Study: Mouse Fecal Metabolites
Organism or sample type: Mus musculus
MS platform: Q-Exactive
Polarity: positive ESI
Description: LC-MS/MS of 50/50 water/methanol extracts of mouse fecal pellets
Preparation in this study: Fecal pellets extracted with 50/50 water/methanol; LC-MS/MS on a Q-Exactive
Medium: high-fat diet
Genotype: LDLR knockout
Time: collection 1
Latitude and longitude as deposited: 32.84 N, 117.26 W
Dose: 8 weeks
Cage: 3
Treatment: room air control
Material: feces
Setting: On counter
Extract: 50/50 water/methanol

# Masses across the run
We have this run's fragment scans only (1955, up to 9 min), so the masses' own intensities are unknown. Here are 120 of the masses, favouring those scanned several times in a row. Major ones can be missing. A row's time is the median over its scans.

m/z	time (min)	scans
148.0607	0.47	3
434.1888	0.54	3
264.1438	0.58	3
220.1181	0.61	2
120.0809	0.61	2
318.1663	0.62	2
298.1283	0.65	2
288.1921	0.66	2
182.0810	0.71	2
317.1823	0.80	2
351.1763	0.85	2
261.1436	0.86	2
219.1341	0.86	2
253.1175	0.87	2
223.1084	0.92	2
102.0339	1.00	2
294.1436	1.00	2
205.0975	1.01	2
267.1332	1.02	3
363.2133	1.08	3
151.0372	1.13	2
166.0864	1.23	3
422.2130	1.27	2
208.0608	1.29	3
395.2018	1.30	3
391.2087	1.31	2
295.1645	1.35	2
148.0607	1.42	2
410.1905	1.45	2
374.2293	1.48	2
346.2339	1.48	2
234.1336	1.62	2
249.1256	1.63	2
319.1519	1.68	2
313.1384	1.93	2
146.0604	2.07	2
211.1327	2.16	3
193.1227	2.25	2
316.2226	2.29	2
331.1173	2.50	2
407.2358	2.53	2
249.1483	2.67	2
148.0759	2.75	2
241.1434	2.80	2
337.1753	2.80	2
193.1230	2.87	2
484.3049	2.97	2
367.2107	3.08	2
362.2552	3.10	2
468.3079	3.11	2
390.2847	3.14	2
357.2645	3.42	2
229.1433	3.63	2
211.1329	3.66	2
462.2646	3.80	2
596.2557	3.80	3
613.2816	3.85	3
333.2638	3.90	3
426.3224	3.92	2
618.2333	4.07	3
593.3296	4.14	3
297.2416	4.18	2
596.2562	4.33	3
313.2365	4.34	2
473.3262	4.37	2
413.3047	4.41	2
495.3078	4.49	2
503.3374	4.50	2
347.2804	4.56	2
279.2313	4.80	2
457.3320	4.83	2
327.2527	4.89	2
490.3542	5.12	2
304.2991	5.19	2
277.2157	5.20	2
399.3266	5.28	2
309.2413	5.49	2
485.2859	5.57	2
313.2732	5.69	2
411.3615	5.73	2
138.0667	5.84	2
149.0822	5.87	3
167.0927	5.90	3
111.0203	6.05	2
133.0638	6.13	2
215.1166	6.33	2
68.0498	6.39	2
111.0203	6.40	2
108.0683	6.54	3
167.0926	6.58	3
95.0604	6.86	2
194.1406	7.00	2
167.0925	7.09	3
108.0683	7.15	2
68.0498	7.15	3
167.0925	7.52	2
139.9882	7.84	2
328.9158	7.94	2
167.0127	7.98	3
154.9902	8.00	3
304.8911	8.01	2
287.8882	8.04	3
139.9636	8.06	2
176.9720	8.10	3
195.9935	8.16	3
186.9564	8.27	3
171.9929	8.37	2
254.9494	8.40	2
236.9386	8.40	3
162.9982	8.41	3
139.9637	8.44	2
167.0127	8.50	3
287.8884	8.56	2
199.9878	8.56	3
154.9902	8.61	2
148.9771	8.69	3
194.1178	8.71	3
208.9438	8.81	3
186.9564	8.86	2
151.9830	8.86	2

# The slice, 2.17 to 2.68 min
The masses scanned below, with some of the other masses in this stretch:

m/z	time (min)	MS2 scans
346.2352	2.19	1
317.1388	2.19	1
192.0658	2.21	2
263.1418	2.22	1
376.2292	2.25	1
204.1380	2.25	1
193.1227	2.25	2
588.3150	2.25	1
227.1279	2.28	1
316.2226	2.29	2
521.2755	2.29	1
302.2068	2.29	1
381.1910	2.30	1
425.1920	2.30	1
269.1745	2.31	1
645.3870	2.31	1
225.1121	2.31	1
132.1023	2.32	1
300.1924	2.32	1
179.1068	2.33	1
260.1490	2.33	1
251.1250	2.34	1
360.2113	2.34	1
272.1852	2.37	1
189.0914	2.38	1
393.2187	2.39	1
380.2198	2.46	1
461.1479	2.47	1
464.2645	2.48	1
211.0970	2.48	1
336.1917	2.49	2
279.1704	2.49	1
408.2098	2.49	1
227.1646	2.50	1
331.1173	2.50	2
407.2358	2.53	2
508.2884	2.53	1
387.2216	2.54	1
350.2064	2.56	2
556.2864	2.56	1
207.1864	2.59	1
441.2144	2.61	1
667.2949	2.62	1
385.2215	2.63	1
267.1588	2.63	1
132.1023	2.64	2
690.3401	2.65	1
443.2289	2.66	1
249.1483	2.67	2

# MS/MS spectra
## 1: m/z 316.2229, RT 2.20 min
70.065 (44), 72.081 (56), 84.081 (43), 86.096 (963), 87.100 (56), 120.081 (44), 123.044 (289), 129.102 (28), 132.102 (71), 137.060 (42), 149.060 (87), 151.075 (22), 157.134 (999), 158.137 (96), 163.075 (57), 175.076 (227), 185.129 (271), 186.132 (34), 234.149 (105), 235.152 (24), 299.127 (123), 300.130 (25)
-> Ion C15H30N3O4+, likely [M+H]+ of C15H29N3O4; structure open.
Peak assignments:
70.065 C4H8N+
72.081 C4H10N+
84.081 C5H10N+
86.096 C5H12N+
120.081 C8H10N+
123.044 C7H7O2+
132.102 C6H14NO2+
137.060 C8H9O2+
149.060 C9H9O2+
157.134 C8H17N2O+
163.075 C10H11O2+
185.129 C9H17N2O2+
234.149 C14H20NO2+
Structure candidates for C15H29N3O4 [M+H]+, most likely first:
Ala-Ile-Ile, CCC(C)C(NC(=O)C(NC(=O)C(C)N)C(C)CC)C(=O)O: 0.08
Ala-Ile-Leu, CCC(C)C(NC(=O)C(C)N)C(=O)NC(CC(C)C)C(=O)O: 0.06
Ala-Leu-Ile, CCC(C)C(NC(=O)C(CC(C)C)NC(=O)C(C)N)C(=O)O: 0.05
Ala-Leu-Leu, CC(C)CC(NC(=O)C(CC(C)C)NC(=O)C(C)N)C(=O)O: 0.03
other: 0.78

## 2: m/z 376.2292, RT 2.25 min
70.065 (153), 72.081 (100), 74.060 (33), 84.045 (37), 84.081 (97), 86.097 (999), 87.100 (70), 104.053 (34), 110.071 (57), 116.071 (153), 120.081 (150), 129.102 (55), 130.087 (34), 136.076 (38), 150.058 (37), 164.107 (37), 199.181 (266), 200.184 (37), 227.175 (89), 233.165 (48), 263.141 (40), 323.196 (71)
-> Tentatively Leu-Ile-Met, CCC(C)C(NC(=O)C(N)CC(C)C)C(=O)NC(CCSC)C(=O)O or a related isomer (C17H33N3O4S, [M+H]+).
Peak assignments:
70.065 C4H8N+
72.081 C4H10N+
84.081 C5H10N+
86.097 C5H12N+
110.071 C5H8N3+
116.071 C5H10NO2+
120.081 C8H10N+
129.102 C6H13N2O+
199.181 C11H23N2O+
227.175 C12H23N2O2+
233.165 C14H21N2O+

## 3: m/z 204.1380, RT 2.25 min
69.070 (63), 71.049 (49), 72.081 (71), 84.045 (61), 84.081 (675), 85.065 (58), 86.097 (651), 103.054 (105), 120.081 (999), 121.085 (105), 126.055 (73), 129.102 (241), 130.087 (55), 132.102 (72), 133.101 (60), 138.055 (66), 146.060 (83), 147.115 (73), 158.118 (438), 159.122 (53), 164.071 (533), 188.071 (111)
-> Tentative composition C13H18NO+. This spectrum alone may not be enough to confirm it.
Peak assignments:
69.070 C5H9+
71.049 C4H7O+
72.081 C4H10N+
84.045 C4H6NO+
84.081 C5H10N+
85.065 C5H9O+
86.097 C5H12N+
103.054 C8H7+
120.081 C8H10N+ (loss of C5H8O)
133.101 C10H13+ (loss of C3H5NO)
146.060 C9H8NO+ (loss of C4H10)

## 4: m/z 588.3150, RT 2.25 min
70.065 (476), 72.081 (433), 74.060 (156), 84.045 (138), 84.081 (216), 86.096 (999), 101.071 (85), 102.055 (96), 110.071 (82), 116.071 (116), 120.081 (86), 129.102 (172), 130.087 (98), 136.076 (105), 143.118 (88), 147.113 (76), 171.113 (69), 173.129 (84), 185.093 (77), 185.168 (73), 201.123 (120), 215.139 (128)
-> By mass alone: 120.081 C8H10N+, 116.071 C5H10NO2+, 102.055 C4H8NO2+, 101.071 C4H9N2O+, 86.096 C5H12N+, 84.081 C5H10N+, 84.045 C4H6NO+, 74.060 C3H8NO+, 72.081 C4H10N+, 70.065 C4H8N+. Commonly read as 86.096 (leucine or isoleucine immonium), 84.081 (lysine or pipecolate immonium), 70.065 (proline immonium), though other structures fit.

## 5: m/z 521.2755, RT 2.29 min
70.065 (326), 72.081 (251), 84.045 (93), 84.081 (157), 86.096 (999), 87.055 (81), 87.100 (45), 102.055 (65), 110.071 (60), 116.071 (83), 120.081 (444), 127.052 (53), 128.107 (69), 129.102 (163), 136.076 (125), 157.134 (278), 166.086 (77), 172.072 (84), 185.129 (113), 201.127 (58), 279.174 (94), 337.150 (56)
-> By mass alone: 120.081 C8H10N+, 116.071 C5H10NO2+, 102.055 C4H8NO2+, 87.055 C3H7N2O+, 86.096 C5H12N+, 84.081 C5H10N+, 84.045 C4H6NO+, 72.081 C4H10N+, 70.065 C4H8N+. Commonly read as 120.081 (phenylalanine immonium), 86.096 (leucine or isoleucine immonium), 84.081 (lysine or pipecolate immonium), though other structures fit.

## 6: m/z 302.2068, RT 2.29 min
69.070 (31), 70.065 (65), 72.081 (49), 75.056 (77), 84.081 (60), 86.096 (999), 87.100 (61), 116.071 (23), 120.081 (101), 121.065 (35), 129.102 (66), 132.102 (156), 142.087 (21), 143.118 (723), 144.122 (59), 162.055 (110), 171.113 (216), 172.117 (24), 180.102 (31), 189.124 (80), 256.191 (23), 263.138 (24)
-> Ion C14H28N3O4+, likely [M+H]+ of C14H27N3O4; structure open.
Peak assignments:
70.065 C4H8N+
72.081 C4H10N+
75.056 C2H7N2O+
84.081 C5H10N+
86.096 C5H12N+
120.081 C8H10N+
129.102 C6H13N2O+
132.102 C6H14NO2+
143.118 C7H15N2O+
162.055 C9H8NO2+
171.113 C8H15N2O2+
189.124 C8H17N2O3+
Structure candidates for C14H27N3O4 [M+H]+, most likely first:
Gly-Ile-Ile, CCC(C)C(NC(=O)C(NC(=O)CN)C(C)CC)C(=O)O: 0.17
Gly-Leu-Ile, CCC(C)C(NC(=O)C(CC(C)C)NC(=O)CN)C(=O)O: 0.05
Gly-Ile-Leu, CCC(C)C(NC(=O)CN)C(=O)NC(CC(C)C)C(=O)O: 0.04
other: 0.74

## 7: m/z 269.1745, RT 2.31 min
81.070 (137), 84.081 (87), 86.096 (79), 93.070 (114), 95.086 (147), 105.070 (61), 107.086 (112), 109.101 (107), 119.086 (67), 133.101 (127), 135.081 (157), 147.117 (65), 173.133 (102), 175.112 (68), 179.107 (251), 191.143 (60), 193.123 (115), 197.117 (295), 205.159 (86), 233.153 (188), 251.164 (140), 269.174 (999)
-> Precursor loses H2O to 251.164, 2 H2O to 233.153, CH2O2 + H2O to 205.159. By mass alone: 147.117 C11H15+, 133.101 C10H13+, 119.086 C9H11+, 109.101 C8H13+, 107.086 C8H11+, 105.070 C8H9+, 95.086 C7H11+, 93.070 C7H9+, 86.096 C5H12N+, 84.081 C5H10N+, 81.070 C6H9+. Commonly read as 86.096 (leucine or isoleucine immonium), 84.081 (lysine or pipecolate immonium), though other structures fit.

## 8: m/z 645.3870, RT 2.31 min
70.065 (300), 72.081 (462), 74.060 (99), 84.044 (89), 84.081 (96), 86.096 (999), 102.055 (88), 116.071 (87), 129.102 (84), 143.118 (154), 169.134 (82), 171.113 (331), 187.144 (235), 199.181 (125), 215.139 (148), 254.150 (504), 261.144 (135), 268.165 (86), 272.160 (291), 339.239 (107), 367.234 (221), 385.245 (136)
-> Ion C29H53N6O10+, likely [M+H]+ of C29H52N6O10; structure open.
Peak assignments:
70.065 C4H8N+
72.081 C4H10N+
74.060 C3H8NO+
84.044 C4H6NO+
84.081 C5H10N+
86.096 C5H12N+
102.055 C4H8NO2+
116.071 C5H10NO2+
129.102 C6H13N2O+
143.118 C7H15N2O+
169.134 C9H17N2O+
171.113 C8H15N2O2+
187.144 C9H19N2O2+
199.181 C11H23N2O+
215.139 C10H19N2O3+
254.150 C12H20N3O3+
268.165 C13H22N3O3+
272.160 C12H22N3O4+

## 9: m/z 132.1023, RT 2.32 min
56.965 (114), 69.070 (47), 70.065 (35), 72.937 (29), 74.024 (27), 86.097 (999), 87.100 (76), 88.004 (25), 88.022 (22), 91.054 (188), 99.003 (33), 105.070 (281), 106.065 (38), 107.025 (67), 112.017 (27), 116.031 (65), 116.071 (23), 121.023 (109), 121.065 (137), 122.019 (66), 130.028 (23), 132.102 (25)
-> Ion C6H14NO2+, likely [M+H]+ of C6H13NO2; structure open. Class: Carboxylic acids and derivatives.
Peak assignments:
69.070 C5H9+ (loss of CH5NO2)
86.097 C5H12N+ (loss of CH2O2)
132.102 C6H14NO2+ precursor
Structure candidates for C6H13NO2 [M+H]+, most likely first:
Leucine, CC(C)CC(N)C(=O)O: 0.15
Isoleucine, CCC(C)C(N)C(=O)O: 0.04
Norleucine, CCCCC(N)C(=O)O: 0.04
other: 0.77

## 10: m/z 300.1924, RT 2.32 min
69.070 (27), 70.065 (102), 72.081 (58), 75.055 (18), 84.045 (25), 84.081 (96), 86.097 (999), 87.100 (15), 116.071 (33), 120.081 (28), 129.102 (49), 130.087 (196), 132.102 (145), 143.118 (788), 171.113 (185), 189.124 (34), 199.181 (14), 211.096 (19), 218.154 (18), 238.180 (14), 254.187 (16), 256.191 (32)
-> Ion C14H26N3O4+, likely [M+H]+ of C14H25N3O4; structure open.
Peak assignments:
70.065 C4H8N+
72.081 C4H10N+
84.081 C5H10N+
86.097 C5H12N+
129.102 C6H13N2O+
130.087 C6H12NO2+
132.102 C6H14NO2+
143.118 C7H15N2O+
171.113 C8H15N2O2+

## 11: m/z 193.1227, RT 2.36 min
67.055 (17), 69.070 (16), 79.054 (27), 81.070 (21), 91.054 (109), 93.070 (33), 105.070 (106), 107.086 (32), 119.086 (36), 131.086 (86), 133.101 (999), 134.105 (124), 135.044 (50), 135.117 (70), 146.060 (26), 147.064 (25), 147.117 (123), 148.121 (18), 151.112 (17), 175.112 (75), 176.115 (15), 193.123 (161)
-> Composition C12H17O2+; not identified further.
Peak assignments:
91.054 C7H7+
105.070 C8H9+ (loss of C4H8O2)
131.086 C10H11+ (loss of C2H6O2)
133.101 C10H13+ (loss of C2H4O2)
135.044 C8H7O2+ (loss of C4H10)
135.117 C10H15+ (loss of C2H2O2)
147.117 C11H15+ (loss of CH2O2)
175.112 C12H15O+ (loss of H2O)
193.123 C12H17O2+ precursor

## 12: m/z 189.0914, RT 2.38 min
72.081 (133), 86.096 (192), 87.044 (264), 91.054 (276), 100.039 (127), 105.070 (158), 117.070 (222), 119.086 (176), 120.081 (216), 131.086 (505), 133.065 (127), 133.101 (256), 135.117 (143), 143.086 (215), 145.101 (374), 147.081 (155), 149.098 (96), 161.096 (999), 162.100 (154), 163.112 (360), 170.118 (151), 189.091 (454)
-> Precursor loses CO to 161.096, C2H2O to 147.081, CO2 to 145.101, CH2O2 to 143.086. By mass alone: 145.101 C11H13+, 143.086 C11H11+, 133.101 C10H13+, 131.086 C10H11+, 120.081 C8H10N+, 119.086 C9H11+, 117.070 C9H9+, 105.070 C8H9+, 91.054 C7H7+, 86.096 C5H12N+, 72.081 C4H10N+. Commonly read as 120.081 (phenylalanine immonium), 91.054 (benzyl or tropylium), 86.096 (leucine or isoleucine immonium), though other structures fit.

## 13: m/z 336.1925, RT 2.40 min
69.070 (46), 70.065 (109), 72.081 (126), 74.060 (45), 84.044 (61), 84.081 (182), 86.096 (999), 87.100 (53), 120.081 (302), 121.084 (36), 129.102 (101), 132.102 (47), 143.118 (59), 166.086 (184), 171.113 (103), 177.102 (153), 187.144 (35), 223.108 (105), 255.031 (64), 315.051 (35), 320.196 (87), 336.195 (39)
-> Tentatively Ile-Gly-Phe, CCC(C)C(N)C(=O)NCC(=O)NC(Cc1ccccc1)C(=O)O or a related isomer (C17H25N3O4, [M+H]+).
Peak assignments:
69.070 C5H9+
70.065 C4H8N+
72.081 C4H10N+
74.060 C3H8NO+
84.044 C4H6NO+
84.081 C5H10N+
86.096 C5H12N+
120.081 C8H10N+
129.102 C6H13N2O+
132.102 C6H14NO2+
143.118 C7H15N2O+
166.086 C9H12NO2+
171.113 C8H15N2O2+
177.102 C10H13N2O+
223.108 C11H15N2O3+
336.195 C17H26N3O4+ precursor

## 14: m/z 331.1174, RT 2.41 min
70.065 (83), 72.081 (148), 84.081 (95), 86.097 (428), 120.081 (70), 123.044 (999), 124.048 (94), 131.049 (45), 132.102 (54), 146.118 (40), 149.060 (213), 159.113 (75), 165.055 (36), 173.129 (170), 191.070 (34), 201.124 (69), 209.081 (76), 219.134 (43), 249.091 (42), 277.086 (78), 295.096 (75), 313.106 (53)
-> Formula candidates: C10H25N2O6P2+ 0.09. By mass alone: 120.081 C8H10N+, 86.097 C5H12N+, 84.081 C5H10N+, 72.081 C4H10N+, 70.065 C4H8N+. Commonly read as 86.097 (leucine or isoleucine immonium), though other structures fit.

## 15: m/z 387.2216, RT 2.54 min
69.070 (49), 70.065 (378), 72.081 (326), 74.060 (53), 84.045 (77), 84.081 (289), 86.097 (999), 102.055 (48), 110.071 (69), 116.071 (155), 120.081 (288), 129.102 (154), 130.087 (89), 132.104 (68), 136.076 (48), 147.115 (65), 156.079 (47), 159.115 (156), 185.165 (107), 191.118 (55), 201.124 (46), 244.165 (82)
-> By mass alone: 120.081 C8H10N+, 116.071 C5H10NO2+, 86.097 C5H12N+, 84.081 C5H10N+, 84.045 C4H6NO+, 74.060 C3H8NO+, 72.081 C4H10N+, 70.065 C4H8N+. Commonly read as 120.081 (phenylalanine immonium), 86.097 (leucine or isoleucine immonium), 84.081 (lysine or pipecolate immonium), though other structures fit.

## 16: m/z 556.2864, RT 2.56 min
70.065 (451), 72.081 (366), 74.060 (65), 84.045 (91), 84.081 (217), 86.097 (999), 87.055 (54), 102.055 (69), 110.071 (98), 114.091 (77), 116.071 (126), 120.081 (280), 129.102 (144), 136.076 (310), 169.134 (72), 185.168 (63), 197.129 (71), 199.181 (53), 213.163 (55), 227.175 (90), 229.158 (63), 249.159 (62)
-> Tentative composition C26H42N3O10+. This spectrum alone may not be enough to confirm it.
Peak assignments:
70.065 C4H8N+
72.081 C4H10N+
74.060 C3H8NO+
84.045 C4H6NO+
84.081 C5H10N+
86.097 C5H12N+
87.055 C3H7N2O+
102.055 C4H8NO2+
110.071 C5H8N3+
114.091 C6H12NO+
116.071 C5H10NO2+
120.081 C8H10N+
129.102 C6H13N2O+
136.076 C8H10NO+
169.134 C9H17N2O+
197.129 C10H17N2O2+
199.181 C11H23N2O+
213.163 C16H21+
227.175 C12H23N2O2+
229.158 C16H21O+
249.159 C14H21N2O2+
Structure candidates for C26H41N3O10 [M+H]+, most likely first:
COC(=O)C(Cc1ccccc1)NC(=O)C(CC(C)C)NC(=O)C(NCC(=O)C(O)C(O)C(O)CO)C(C)O (in silico): 0.11
other: 0.89

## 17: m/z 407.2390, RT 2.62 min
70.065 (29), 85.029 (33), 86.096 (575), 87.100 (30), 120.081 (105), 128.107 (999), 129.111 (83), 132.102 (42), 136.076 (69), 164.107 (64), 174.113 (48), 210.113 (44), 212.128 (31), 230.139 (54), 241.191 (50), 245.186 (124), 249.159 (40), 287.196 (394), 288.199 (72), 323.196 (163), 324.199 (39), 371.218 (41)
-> Formula candidates: C18H35N2O8+ 0.51. The first would be C18H34N2O8 as [M+H]+. Assuming C18H35N2O8+: assigned product ions: 371.218 C18H31N2O6+, 323.196 C17H27N2O4+, 287.196 C14H27N2O4+, 245.186 C12H25N2O3+, 241.191 C13H25N2O2+, 230.139 C11H20NO4+, 210.113 C11H16NO3+, 174.113 C8H16NO3+, 164.107 C10H14NO+, 136.076 C8H10NO+, 132.102 C6H14NO2+, 128.107 C7H14NO+, 120.081 C8H10N+, 86.096 C5H12N+. Precursor loses C6H10O5 to 245.186.

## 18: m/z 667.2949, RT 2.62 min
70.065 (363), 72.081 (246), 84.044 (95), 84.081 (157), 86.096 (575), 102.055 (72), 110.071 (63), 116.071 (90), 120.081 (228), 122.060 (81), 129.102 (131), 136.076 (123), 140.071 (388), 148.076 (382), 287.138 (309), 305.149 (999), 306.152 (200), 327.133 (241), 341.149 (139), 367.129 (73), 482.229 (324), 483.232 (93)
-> Tentative composition C34H43N4O10+.
Peak assignments:
70.065 C4H8N+
72.081 C4H10N+
84.044 C4H6NO+
84.081 C5H10N+
86.096 C5H12N+
102.055 C4H8NO2+
110.071 C5H8N3+
116.071 C5H10NO2+
120.081 C8H10N+
122.060 C7H8NO+
129.102 C6H13N2O+
136.076 C8H10NO+
140.071 C7H10NO2+
148.076 C9H10NO+
287.138 C16H19N2O3+
305.149 C16H21N2O4+
327.133 C18H19N2O4+
341.149 C19H21N2O4+
367.129 C20H19N2O5+

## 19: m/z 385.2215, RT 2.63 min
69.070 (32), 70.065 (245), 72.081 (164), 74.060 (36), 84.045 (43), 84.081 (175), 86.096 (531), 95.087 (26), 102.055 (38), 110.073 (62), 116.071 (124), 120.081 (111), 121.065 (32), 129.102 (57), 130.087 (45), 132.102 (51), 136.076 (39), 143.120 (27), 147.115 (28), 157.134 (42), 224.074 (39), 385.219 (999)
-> By mass alone: 120.081 C8H10N+, 116.071 C5H10NO2+, 102.055 C4H8NO2+, 86.096 C5H12N+, 84.081 C5H10N+, 84.045 C4H6NO+, 74.060 C3H8NO+, 72.081 C4H10N+, 70.065 C4H8N+, 69.070 C5H9+. Commonly read as 120.081 (phenylalanine immonium), 86.096 (leucine or isoleucine immonium), 84.081 (lysine or pipecolate immonium), though other structures fit.

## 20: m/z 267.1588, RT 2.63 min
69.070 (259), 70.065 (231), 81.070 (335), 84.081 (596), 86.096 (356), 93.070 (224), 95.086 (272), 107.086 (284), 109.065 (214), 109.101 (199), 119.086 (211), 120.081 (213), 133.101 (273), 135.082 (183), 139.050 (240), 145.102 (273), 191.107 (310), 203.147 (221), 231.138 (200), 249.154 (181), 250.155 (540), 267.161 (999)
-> Precursor loses 2 H2O to 231.138. By mass alone: 145.102 C11H13+, 133.101 C10H13+, 120.081 C8H10N+, 119.086 C9H11+, 109.101 C8H13+, 107.086 C8H11+, 95.086 C7H11+, 93.070 C7H9+, 86.096 C5H12N+, 84.081 C5H10N+, 81.070 C6H9+, 70.065 C4H8N+, 69.070 C5H9+. Commonly read as 120.081 (phenylalanine immonium), 86.096 (leucine or isoleucine immonium), 84.081 (lysine or pipecolate immonium), though other structures fit.

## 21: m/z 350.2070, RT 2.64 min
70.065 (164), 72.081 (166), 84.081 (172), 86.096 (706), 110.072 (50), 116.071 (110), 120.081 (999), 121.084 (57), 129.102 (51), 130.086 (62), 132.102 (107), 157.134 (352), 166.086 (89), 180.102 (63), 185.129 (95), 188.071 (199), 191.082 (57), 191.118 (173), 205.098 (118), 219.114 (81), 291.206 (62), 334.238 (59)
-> Tentatively Ala-Leu-Phe, CC(C)CC(NC(=O)C(C)N)C(=O)NC(Cc1ccccc1)C(=O)O or a related isomer (C18H27N3O4, [M+H]+). Class: Polypeptides.
Peak assignments:
70.065 C4H8N+
72.081 C4H10N+
84.081 C5H10N+
86.096 C5H12N+
110.072 C5H8N3+
116.071 C5H10NO2+
120.081 C8H10N+
129.102 C6H13N2O+
130.086 C6H12NO2+
132.102 C6H14NO2+
157.134 C8H17N2O+
166.086 C9H12NO2+
180.102 C10H14NO2+
185.129 C9H17N2O2+
188.071 C11H10NO2+
191.082 C10H11N2O2+
191.118 C11H15N2O+
205.098 C11H13N2O2+
219.114 C12H15N2O2+
291.206 C17H27N2O2+ (loss of CHNO2)
Structure candidates for C18H27N3O4 [M+H]+, most likely first:
Ala-Leu-Phe, CC(C)CC(NC(=O)C(C)N)C(=O)NC(Cc1ccccc1)C(=O)O: 0.40
Ala-Ile-Phe, CCC(C)C(NC(=O)C(C)N)C(=O)NC(Cc1ccccc1)C(=O)O: 0.04
Ala-Phe-Leu, CC(C)CC(NC(=O)C(Cc1ccccc1)NC(=O)C(C)N)C(=O)O: 0.03
other: 0.53

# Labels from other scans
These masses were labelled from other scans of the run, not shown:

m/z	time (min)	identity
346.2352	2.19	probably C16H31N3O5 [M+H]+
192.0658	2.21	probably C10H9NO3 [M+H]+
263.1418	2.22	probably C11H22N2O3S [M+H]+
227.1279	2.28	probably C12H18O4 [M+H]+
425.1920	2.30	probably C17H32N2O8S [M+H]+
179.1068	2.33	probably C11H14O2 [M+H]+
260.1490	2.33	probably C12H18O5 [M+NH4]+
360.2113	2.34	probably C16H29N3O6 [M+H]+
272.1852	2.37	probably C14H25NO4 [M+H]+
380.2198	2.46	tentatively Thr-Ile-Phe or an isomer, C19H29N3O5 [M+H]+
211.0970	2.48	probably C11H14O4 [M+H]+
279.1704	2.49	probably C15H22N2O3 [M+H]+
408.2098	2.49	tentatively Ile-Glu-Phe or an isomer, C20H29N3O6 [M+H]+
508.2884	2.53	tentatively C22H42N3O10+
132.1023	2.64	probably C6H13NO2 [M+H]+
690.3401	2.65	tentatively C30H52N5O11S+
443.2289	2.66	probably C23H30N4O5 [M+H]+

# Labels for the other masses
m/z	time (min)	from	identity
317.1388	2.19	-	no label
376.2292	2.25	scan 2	tentatively Leu-Ile-Met or an isomer, C17H33N3O4S [M+H]+
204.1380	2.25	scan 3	tentatively C13H18NO+
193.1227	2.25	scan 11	C12H17O2+
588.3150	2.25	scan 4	no label
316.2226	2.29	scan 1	probably C15H29N3O4 [M+H]+
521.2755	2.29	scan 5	no label
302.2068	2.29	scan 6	probably C14H27N3O4 [M+H]+
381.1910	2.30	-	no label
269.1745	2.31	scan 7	no label
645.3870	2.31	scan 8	probably C29H52N6O10 [M+H]+
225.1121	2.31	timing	probably [M+H-H2O]+ of the molecule that gives 260.1490 (C12H18O5)
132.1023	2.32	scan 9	probably C6H13NO2 [M+H]+
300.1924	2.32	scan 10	probably C14H25N3O4 [M+H]+
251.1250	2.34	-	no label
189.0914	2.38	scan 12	no label
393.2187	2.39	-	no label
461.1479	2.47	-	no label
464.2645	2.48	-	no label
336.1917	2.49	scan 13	tentatively Ile-Gly-Phe or an isomer, C17H25N3O4 [M+H]+
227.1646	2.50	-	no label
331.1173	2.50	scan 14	no label
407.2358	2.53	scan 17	no label
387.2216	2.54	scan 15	no label
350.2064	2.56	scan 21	tentatively Ala-Leu-Phe or an isomer, C18H27N3O4 [M+H]+
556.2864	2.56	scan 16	tentatively C26H42N3O10+
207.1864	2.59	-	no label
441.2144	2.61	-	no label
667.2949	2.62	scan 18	tentatively C34H43N4O10+
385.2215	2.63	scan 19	no label
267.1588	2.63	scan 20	no label
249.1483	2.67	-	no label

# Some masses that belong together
- At 2.33 min, 2 masses probably come from one molecule, C12H18O5: 260.1490 [M+NH4]+ and 225.1121 [M+H-H2O]+.